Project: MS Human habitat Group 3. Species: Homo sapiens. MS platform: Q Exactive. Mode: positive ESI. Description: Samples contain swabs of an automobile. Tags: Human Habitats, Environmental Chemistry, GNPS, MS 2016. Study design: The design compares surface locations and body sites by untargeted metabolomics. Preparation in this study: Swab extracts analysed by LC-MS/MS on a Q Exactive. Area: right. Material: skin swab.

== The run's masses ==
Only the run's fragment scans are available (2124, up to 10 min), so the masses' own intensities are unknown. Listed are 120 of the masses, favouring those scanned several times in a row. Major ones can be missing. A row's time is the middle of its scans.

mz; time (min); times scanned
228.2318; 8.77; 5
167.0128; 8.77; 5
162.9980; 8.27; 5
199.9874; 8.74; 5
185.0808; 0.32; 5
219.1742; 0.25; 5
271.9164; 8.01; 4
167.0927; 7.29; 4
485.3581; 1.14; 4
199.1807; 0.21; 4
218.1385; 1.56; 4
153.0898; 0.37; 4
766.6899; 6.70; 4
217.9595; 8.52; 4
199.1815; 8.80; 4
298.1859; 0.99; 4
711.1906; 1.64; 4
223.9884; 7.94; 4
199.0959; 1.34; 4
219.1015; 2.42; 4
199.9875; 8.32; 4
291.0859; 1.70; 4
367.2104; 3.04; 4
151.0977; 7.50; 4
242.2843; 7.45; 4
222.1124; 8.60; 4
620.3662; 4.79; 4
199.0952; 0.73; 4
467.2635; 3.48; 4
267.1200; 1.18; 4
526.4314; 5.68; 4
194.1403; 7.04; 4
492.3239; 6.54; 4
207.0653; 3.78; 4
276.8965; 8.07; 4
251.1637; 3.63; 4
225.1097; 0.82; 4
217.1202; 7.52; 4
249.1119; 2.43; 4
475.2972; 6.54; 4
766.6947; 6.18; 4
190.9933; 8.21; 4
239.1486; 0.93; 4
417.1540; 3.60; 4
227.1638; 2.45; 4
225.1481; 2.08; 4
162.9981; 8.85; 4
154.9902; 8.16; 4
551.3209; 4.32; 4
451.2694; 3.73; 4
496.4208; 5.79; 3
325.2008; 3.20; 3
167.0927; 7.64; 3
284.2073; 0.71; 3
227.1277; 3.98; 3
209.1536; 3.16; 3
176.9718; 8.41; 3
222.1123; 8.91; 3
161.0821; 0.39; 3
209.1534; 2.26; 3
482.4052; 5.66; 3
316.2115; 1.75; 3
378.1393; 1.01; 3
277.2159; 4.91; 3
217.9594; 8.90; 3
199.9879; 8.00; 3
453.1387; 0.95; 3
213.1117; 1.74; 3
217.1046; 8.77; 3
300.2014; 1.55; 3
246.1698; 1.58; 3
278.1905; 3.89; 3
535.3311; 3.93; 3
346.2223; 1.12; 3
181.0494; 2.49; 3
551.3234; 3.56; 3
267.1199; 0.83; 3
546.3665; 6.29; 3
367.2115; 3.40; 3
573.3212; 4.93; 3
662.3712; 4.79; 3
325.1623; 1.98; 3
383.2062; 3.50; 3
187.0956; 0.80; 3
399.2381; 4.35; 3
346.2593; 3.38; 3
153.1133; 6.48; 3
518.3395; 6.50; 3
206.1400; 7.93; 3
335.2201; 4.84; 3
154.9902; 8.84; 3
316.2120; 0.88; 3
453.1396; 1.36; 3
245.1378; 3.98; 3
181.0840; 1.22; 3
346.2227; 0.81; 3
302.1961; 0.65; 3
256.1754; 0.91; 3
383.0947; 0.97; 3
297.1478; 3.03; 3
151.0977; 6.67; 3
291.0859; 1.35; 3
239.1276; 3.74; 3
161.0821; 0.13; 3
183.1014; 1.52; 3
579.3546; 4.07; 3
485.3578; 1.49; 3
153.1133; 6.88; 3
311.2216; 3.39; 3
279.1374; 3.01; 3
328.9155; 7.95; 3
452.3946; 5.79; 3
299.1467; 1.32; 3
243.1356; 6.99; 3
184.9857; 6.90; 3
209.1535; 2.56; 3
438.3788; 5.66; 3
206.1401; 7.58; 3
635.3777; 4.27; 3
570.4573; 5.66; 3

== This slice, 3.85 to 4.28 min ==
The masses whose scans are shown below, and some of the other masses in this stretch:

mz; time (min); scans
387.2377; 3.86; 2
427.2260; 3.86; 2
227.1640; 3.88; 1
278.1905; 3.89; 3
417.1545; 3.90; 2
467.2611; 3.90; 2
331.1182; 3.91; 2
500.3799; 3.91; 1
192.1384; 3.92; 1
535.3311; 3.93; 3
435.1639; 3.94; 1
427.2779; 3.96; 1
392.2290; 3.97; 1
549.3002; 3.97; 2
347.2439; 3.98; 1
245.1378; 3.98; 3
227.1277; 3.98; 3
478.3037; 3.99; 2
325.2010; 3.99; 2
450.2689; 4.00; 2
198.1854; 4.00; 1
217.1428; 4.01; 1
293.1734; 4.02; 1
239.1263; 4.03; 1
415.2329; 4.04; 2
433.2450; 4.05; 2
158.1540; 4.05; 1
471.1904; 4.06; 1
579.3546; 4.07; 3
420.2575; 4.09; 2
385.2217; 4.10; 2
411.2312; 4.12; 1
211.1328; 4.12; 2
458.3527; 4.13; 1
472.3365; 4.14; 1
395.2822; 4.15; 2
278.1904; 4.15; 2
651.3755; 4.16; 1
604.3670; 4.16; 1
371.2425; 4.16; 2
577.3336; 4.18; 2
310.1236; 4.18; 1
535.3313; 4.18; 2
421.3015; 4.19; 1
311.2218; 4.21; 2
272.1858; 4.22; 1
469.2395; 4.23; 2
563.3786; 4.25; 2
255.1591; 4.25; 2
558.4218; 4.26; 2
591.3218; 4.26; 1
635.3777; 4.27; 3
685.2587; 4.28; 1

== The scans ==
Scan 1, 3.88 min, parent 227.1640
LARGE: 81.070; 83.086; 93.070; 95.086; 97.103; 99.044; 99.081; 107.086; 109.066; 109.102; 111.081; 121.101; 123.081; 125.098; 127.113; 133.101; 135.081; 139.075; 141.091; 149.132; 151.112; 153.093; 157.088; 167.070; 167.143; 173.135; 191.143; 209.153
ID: The ion is C13H23O3+.
Assigned peaks: 81.070 C6H9+; 83.086 C6H11+; 93.070 C7H9+; 95.086 C7H11+; 99.044 C5H7O2+; 99.081 C6H11O+; 107.086 C8H11+; 109.102 C8H13+; 111.081 C7H11O+; 139.075 C8H11O2+ (C5H12O lost); 141.091 C8H13O2+ (C5H10O lost); 149.132 C11H17+ (C2H6O3 lost); 151.112 C10H15O+ (C3H8O2 lost); 167.143 C11H19O+ (C2H4O2 lost); 191.143 C13H19O+ (2 H2O lost); 209.153 C13H21O2+ (H2O lost)

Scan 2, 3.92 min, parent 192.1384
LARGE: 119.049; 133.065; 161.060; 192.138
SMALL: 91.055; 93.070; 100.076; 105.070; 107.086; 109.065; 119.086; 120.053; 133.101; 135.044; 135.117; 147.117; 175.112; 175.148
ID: The ion is C12H18NO+.
Assigned peaks: 91.055 C7H7+; 93.070 C7H9+ (C5H9NO lost); 100.076 C5H10NO+ (C7H8 lost); 105.070 C8H9+ (C4H9NO lost); 107.086 C8H11+ (C4H7NO lost); 119.049 C8H7O+ (C4H11N lost); 133.065 C9H9O+ (C3H9N lost); 135.117 C10H15+ (C2H3NO lost); 147.117 C11H15+ (CH3NO lost); 192.138 precursor

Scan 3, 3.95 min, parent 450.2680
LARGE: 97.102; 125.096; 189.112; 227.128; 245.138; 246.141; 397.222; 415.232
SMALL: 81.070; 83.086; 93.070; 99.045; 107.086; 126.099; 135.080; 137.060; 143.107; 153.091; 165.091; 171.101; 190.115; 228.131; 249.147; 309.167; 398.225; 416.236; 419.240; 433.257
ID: Best ion formula, uncertain: C21H40NO9+.
Assigned peaks: 81.070 C6H9+; 83.086 C6H11+; 97.102 C7H13+; 99.045 C5H7O2+; 107.086 C8H11+; 143.107 C8H15O2+; 153.091 C9H13O2+; 165.091 C10H13O2+; 171.101 C9H15O3+; 189.112 C9H17O4+; 227.128 C12H19O4+; 245.138 C12H21O5+; 397.222 C21H33O7+ (2 H2O + NH3 lost); 415.232 C21H35O8+ (H2O + NH3 lost)

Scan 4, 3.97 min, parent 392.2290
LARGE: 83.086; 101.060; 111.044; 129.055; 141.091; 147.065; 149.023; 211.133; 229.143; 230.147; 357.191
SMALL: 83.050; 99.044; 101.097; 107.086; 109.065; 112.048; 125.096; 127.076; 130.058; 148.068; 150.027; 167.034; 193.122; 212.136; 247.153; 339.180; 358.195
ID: Ion C18H34NO8+, likely [M+NH4]+ of C18H30O8; structure open.
Ranked candidates for C18H30O8 [M+NH4]+: 6-[6-(5-carboxypentanoyloxy)hexoxy]-6-oxohexanoic acid, O=C(O)CCCCC(=O)OCCCCCCOC(=O)CCCCC(=O)O, p=0.16; 6-[4-(5-carboxypentanoyloxy)hexoxy]-6-oxohexanoic acid, CCC(CCCOC(=O)CCCCC(=O)O)OC(=O)CCCCC(=O)O, p=0.04; CC(CCCOC(=O)CCCCC(=O)O)COC(=O)CCCCC(=O)O, p=0.04; 6-[5-(5-carboxypentanoyloxy)hexoxy]-6-oxohexanoic acid, CC(CCCCOC(=O)CCCCC(=O)O)OC(=O)CCCCC(=O)O, p=0.04; CC(CCOC(=O)CCCCC(=O)O)CCOC(=O)CCCCC(=O)O, p=0.03; none of these, p=0.69
Assigned peaks: 83.050 C5H7O+; 83.086 C6H11+; 99.044 C5H7O2+; 101.060 C5H9O2+; 101.097 C6H13O+; 107.086 C8H11+; 109.065 C7H9O+; 111.044 C6H7O2+; 127.076 C7H11O2+; 129.055 C6H9O3+; 141.091 C8H13O2+; 147.065 C6H11O4+; 149.023 C8H5O3+; 167.034 C8H7O4+; 193.122 C12H17O2+; 211.133 C12H19O3+; 229.143 C12H21O4+; 339.180 C18H27O6+ (2 H2O + NH3 lost); 357.191 C18H29O7+ (H2O + NH3 lost)

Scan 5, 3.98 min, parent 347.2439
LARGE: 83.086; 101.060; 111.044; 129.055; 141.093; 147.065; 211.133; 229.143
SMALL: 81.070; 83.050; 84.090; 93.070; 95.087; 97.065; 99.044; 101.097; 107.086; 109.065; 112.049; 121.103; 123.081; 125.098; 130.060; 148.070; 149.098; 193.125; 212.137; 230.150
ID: Ion C18H35O6+, likely [M+H]+ of C18H34O6; structure open.
Ranked candidates for C18H34O6 [M+H]+: bis(6-hydroxyhexyl) hexanedioate, O=C(CCCCC(=O)OCCCCCCO)OCCCCCCO, p=0.21; none of these, p=0.79
Assigned peaks: 81.070 C6H9+; 83.050 C5H7O+; 83.086 C6H11+; 93.070 C7H9+; 97.065 C6H9O+; 99.044 C5H7O2+; 101.060 C5H9O2+; 101.097 C6H13O+; 107.086 C8H11+; 109.065 C7H9O+; 111.044 C6H7O2+; 129.055 C6H9O3+; 147.065 C6H11O4+; 229.143 C12H21O4+

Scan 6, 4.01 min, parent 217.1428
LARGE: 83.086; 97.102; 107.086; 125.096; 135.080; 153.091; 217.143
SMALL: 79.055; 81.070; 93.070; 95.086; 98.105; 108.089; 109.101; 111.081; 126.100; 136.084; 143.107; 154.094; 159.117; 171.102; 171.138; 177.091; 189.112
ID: The ion is C11H21O4+. May be an in-source fragment.
Assigned peaks: 79.055 C6H7+; 81.070 C6H9+; 83.086 C6H11+; 93.070 C7H9+; 97.102 C7H13+; 107.086 C8H11+; 143.107 C8H15O2+ (C3H6O2 lost); 153.091 C9H13O2+; 171.102 C9H15O3+ (C2H6O lost); 171.138 C10H19O2+ (CH2O2 lost); 189.112 C9H17O4+ (C2H4 lost); 217.143 precursor

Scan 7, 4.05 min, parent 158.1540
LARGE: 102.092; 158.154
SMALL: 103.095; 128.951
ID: Ion C9H20NO+, likely [M+H]+ of C9H19NO; structure open.
Assigned peaks: 102.092 C5H12NO+ (C4H8 lost); 158.154 precursor

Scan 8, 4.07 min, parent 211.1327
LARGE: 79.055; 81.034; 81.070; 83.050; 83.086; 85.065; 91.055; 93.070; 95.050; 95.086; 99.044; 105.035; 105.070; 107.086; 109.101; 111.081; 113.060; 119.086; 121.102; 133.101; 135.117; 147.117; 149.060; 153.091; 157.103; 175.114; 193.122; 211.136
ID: The ion is C12H19O3+.
Assigned peaks: 79.055 C6H7+; 81.034 C5H5O+; 81.070 C6H9+; 83.050 C5H7O+; 83.086 C6H11+; 85.065 C5H9O+; 91.055 C7H7+; 93.070 C7H9+; 95.050 C6H7O+; 95.086 C7H11+; 99.044 C5H7O2+; 105.070 C8H9+; 107.086 C8H11+; 109.101 C8H13+; 111.081 C7H11O+; 113.060 C6H9O2+ (C6H10O lost); 119.086 C9H11+ (C3H8O3 lost); 135.117 C10H15+ (C2H4O3 lost); 147.117 C11H15+ (CH2O2 + H2O lost); 149.060 C9H9O2+; 153.091 C9H13O2+ (C3H6O lost); 193.122 C12H17O2+ (H2O lost)

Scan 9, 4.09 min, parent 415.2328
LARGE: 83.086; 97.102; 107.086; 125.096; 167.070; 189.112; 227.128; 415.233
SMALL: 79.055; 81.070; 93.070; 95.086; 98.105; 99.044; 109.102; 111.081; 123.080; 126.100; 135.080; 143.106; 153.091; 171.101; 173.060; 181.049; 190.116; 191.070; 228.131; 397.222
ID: The ion is C21H35O8+.
Assigned peaks: 79.055 C6H7+; 81.070 C6H9+; 83.086 C6H11+; 93.070 C7H9+; 95.086 C7H11+; 97.102 C7H13+; 99.044 C5H7O2+; 107.086 C8H11+; 109.102 C8H13+; 111.081 C7H11O+; 143.106 C8H15O2+; 153.091 C9H13O2+; 167.070 C9H11O3+; 171.101 C9H15O3+; 173.060 C11H9O2+; 181.049 C9H9O4+; 189.112 C9H17O4+; 191.070 C11H11O3+; 227.128 C12H19O4+; 397.222 C21H33O7+ (H2O lost); 415.233 precursor

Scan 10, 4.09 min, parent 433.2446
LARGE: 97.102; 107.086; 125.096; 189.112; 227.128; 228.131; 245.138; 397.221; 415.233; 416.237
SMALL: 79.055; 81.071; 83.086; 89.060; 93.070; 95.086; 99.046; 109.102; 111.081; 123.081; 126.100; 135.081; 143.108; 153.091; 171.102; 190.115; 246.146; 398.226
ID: Best ion formula, uncertain: C21H37O9+.
Assigned peaks: 79.055 C6H7+; 81.071 C6H9+; 83.086 C6H11+; 89.060 C4H9O2+; 93.070 C7H9+; 95.086 C7H11+; 97.102 C7H13+; 107.086 C8H11+; 109.102 C8H13+; 111.081 C7H11O+; 153.091 C9H13O2+; 171.102 C9H15O3+; 189.112 C9H17O4+; 227.128 C12H19O4+; 245.138 C12H21O5+; 397.221 C21H33O7+ (2 H2O lost); 415.233 C21H35O8+ (H2O lost)

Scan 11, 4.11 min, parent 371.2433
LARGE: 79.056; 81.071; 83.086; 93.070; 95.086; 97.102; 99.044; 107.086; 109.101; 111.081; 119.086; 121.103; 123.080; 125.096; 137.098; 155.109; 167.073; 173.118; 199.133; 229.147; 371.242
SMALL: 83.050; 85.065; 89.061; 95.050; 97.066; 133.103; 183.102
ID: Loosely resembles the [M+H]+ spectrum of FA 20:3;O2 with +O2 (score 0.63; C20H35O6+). Candidate ion formulas, none certain: C20H35O6+, score 0.27. Low-mass fragments fit 173.118 C9H17O3+, 119.086 C9H11+, 111.081 C7H11O+, 109.101 C8H13+, 107.086 C8H11+, 99.044 C5H7O2+, 97.102 C7H13+, 95.086 C7H11+, 95.050 C6H7O+, 93.070 C7H9+, 85.065 C5H9O+, 83.086 C6H11+, 83.050 C5H7O+.

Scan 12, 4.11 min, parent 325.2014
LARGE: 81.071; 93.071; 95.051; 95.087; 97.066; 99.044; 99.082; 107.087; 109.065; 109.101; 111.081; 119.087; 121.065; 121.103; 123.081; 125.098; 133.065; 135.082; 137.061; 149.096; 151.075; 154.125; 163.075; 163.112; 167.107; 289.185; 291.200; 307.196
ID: The ion is C18H29O5+. A better scan would help confirm this.

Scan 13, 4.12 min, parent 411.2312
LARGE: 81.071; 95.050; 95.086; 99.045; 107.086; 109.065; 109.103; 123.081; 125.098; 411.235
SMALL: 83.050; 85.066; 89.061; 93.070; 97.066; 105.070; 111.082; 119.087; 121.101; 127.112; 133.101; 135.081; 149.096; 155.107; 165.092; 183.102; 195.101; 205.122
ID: Low-mass fragments fit 165.092 C10H13O2+, 155.107 C9H15O2+, 149.096 C10H13O+, 127.112 C8H15O+, 109.065 C7H9O+, 107.086 C8H11+, 105.070 C8H9+, 99.045 C5H7O2+, 95.086 C7H11+, 95.050 C6H7O+, 93.070 C7H9+, 83.050 C5H7O+, 81.071 C6H9+.

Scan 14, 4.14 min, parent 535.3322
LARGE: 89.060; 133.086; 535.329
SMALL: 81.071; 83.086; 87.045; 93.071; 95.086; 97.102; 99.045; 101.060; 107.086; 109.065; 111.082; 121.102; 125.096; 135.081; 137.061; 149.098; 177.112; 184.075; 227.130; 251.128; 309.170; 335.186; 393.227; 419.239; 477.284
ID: Low-mass fragments fit 109.065 C7H9O+, 107.086 C8H11+, 101.060 C5H9O2+, 99.045 C5H7O2+, 95.086 C7H11+, 89.060 C4H9O2+, 87.045 C4H7O2+, 83.086 C6H11+. Often a marker: 89.060 (polyethylene glycol unit); isomers are possible.

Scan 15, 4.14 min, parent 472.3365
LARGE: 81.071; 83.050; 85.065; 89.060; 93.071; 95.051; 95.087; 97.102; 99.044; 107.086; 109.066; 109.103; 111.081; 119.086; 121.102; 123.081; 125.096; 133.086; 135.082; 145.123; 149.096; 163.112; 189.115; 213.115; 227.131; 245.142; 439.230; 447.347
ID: Low-mass fragments fit 163.112 C11H15O+, 149.096 C10H13O+, 145.123 C8H17O2+, 119.086 C9H11+, 111.081 C7H11O+, 107.086 C8H11+, 99.044 C5H7O2+, 97.102 C7H13+, 89.060 C4H9O2+, 85.065 C5H9O+, 83.050 C5H7O+, 81.071 C6H9+. Often a marker: 89.060 (polyethylene glycol unit); isomers are possible.

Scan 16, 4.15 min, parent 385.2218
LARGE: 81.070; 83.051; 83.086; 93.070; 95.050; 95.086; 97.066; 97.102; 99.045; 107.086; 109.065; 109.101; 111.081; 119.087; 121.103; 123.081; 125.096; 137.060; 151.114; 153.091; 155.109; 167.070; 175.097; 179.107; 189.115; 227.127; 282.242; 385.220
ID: Best ion formula, uncertain: C20H33O7+. Another ion of the same compound would help confirm this.
Assigned peaks: 81.070 C6H9+; 83.086 C6H11+; 93.070 C7H9+; 95.050 C6H7O+; 95.086 C7H11+; 97.102 C7H13+; 99.045 C5H7O2+; 107.086 C8H11+; 109.065 C7H9O+; 109.101 C8H13+; 111.081 C7H11O+; 137.060 C8H9O2+; 153.091 C9H13O2+; 167.070 C9H11O3+; 175.097 C8H15O4+; 179.107 C11H15O2+; 227.127 C12H19O4+; 385.220 precursor

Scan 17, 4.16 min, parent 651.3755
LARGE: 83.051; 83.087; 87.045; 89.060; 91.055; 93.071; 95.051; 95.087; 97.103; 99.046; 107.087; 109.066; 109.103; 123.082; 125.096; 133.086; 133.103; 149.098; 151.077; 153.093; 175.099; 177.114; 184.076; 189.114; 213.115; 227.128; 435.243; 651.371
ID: Low-mass fragments fit 89.060 C4H9O2+, 87.045 C4H7O2+. Often a marker: 89.060 (polyethylene glycol unit); isomers are possible.

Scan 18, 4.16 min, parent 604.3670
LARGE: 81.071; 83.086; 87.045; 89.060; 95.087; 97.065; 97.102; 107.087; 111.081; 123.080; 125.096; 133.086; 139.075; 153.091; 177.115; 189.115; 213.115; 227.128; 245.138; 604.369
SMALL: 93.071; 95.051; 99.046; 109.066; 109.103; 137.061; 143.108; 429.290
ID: Candidate ion formulas, none certain: C30H54NO11+, score 0.10. Low-mass fragments fit 111.081 C7H11O+, 97.102 C7H13+, 97.065 C6H9O+, 89.060 C4H9O2+, 87.045 C4H7O2+, 83.086 C6H11+, 81.071 C6H9+. Often a marker: 89.060 (polyethylene glycol unit); isomers are possible.

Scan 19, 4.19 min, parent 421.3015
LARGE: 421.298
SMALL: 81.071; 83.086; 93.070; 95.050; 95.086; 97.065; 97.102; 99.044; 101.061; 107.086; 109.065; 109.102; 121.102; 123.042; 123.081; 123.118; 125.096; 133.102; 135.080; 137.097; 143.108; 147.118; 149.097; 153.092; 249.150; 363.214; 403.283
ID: Low-mass fragments fit 149.097 C10H13O+, 109.102 C8H13+, 109.065 C7H9O+, 107.086 C8H11+, 99.044 C5H7O2+, 97.065 C6H9O+, 95.086 C7H11+, 93.070 C7H9+, 83.086 C6H11+, 81.071 C6H9+.

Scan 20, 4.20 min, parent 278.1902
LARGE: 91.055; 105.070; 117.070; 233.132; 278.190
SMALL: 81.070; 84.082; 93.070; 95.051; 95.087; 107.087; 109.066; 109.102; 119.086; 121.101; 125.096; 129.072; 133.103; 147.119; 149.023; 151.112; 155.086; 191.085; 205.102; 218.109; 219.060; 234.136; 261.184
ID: The ion is C20H24N+. Class: Dibenzocycloheptenes.
Assigned peaks: 81.070 C6H9+; 91.055 C7H7+; 93.070 C7H9+; 105.070 C8H9+; 109.102 C8H13+; 117.070 C9H9+; 119.086 C9H11+; 155.086 C12H11+; 191.085 C15H11+ (C5H13N lost); 205.102 C16H13+ (C4H11N lost); 218.109 C17H14+•; 233.132 C18H17+ (C2H7N lost); 278.190 precursor

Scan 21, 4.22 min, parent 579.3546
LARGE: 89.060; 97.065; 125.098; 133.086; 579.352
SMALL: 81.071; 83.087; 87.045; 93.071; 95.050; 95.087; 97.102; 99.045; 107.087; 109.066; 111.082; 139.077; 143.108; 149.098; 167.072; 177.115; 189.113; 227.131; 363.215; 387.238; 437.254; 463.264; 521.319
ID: Low-mass fragments fit 97.102 C7H13+, 97.065 C6H9O+, 95.050 C6H7O+, 89.060 C4H9O2+. Often a marker: 89.060 (polyethylene glycol unit); isomers are possible.

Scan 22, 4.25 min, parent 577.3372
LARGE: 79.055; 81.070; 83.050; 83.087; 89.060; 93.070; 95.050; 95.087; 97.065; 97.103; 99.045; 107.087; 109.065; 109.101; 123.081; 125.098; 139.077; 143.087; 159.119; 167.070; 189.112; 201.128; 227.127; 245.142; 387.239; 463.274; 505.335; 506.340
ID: Low-mass fragments fit 109.101 C8H13+, 109.065 C7H9O+, 99.045 C5H7O2+, 97.065 C6H9O+, 95.050 C6H7O+, 93.070 C7H9+, 89.060 C4H9O2+, 83.050 C5H7O+, 81.070 C6H9+, 79.055 C6H7+. Often a marker: 89.060 (polyethylene glycol unit); isomers are possible.

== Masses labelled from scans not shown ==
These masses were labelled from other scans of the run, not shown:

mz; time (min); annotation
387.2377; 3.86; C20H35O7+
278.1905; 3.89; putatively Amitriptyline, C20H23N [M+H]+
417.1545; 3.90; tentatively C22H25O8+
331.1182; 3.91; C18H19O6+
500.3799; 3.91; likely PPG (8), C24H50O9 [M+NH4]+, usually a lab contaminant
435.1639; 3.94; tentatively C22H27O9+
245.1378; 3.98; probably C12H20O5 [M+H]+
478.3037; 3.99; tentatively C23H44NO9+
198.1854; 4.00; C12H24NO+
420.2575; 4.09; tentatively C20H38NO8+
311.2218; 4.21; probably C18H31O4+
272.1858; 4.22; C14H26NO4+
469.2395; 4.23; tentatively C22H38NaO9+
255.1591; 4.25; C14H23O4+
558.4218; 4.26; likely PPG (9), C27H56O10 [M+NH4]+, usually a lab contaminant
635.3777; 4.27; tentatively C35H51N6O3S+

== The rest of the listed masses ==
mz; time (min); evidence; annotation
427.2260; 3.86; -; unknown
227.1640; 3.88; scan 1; C13H23O3+
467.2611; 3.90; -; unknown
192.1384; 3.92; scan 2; C12H18NO+
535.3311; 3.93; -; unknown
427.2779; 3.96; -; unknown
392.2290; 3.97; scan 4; probably C18H30O8 [M+NH4]+
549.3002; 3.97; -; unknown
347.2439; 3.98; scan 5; probably C18H34O6 [M+H]+
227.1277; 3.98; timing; probably [M+H-H2O]+ of the molecule that gives 245.1378 (C12H20O5)
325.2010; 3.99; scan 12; probably C18H29O5+
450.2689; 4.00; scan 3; tentatively C21H40NO9+
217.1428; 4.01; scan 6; C11H21O4+
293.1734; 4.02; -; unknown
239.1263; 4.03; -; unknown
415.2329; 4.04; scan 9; C21H35O8+
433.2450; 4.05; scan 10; tentatively C21H37O9+
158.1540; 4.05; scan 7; probably C9H19NO [M+H]+
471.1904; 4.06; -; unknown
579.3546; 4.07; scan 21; unknown
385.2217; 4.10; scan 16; tentatively C20H33O7+
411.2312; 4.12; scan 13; unknown
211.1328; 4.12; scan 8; C12H19O3+
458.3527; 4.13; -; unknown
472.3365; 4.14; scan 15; unknown
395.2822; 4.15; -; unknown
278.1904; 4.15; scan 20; C20H24N+
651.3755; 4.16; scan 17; unknown
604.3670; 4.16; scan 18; unknown
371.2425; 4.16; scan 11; unknown
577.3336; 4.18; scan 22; unknown
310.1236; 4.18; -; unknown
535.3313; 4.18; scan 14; unknown
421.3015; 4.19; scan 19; unknown
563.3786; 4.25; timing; probably [M+Na]+ of the molecule that gives 558.4218 (likely PPG (9)), usually a lab contaminant
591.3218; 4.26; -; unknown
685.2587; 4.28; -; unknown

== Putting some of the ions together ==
- At 3.98 min, 2 masses probably come from one molecule, C12H20O5: 245.1378 [M+H]+ and 227.1277 [M+H-H2O]+.
- At 4.26 min, 2 masses probably come from one molecule, likely PPG (9) (C27H56O10), usually a lab contaminant: 558.4218 [M+NH4]+ and 563.3786 [M+Na]+.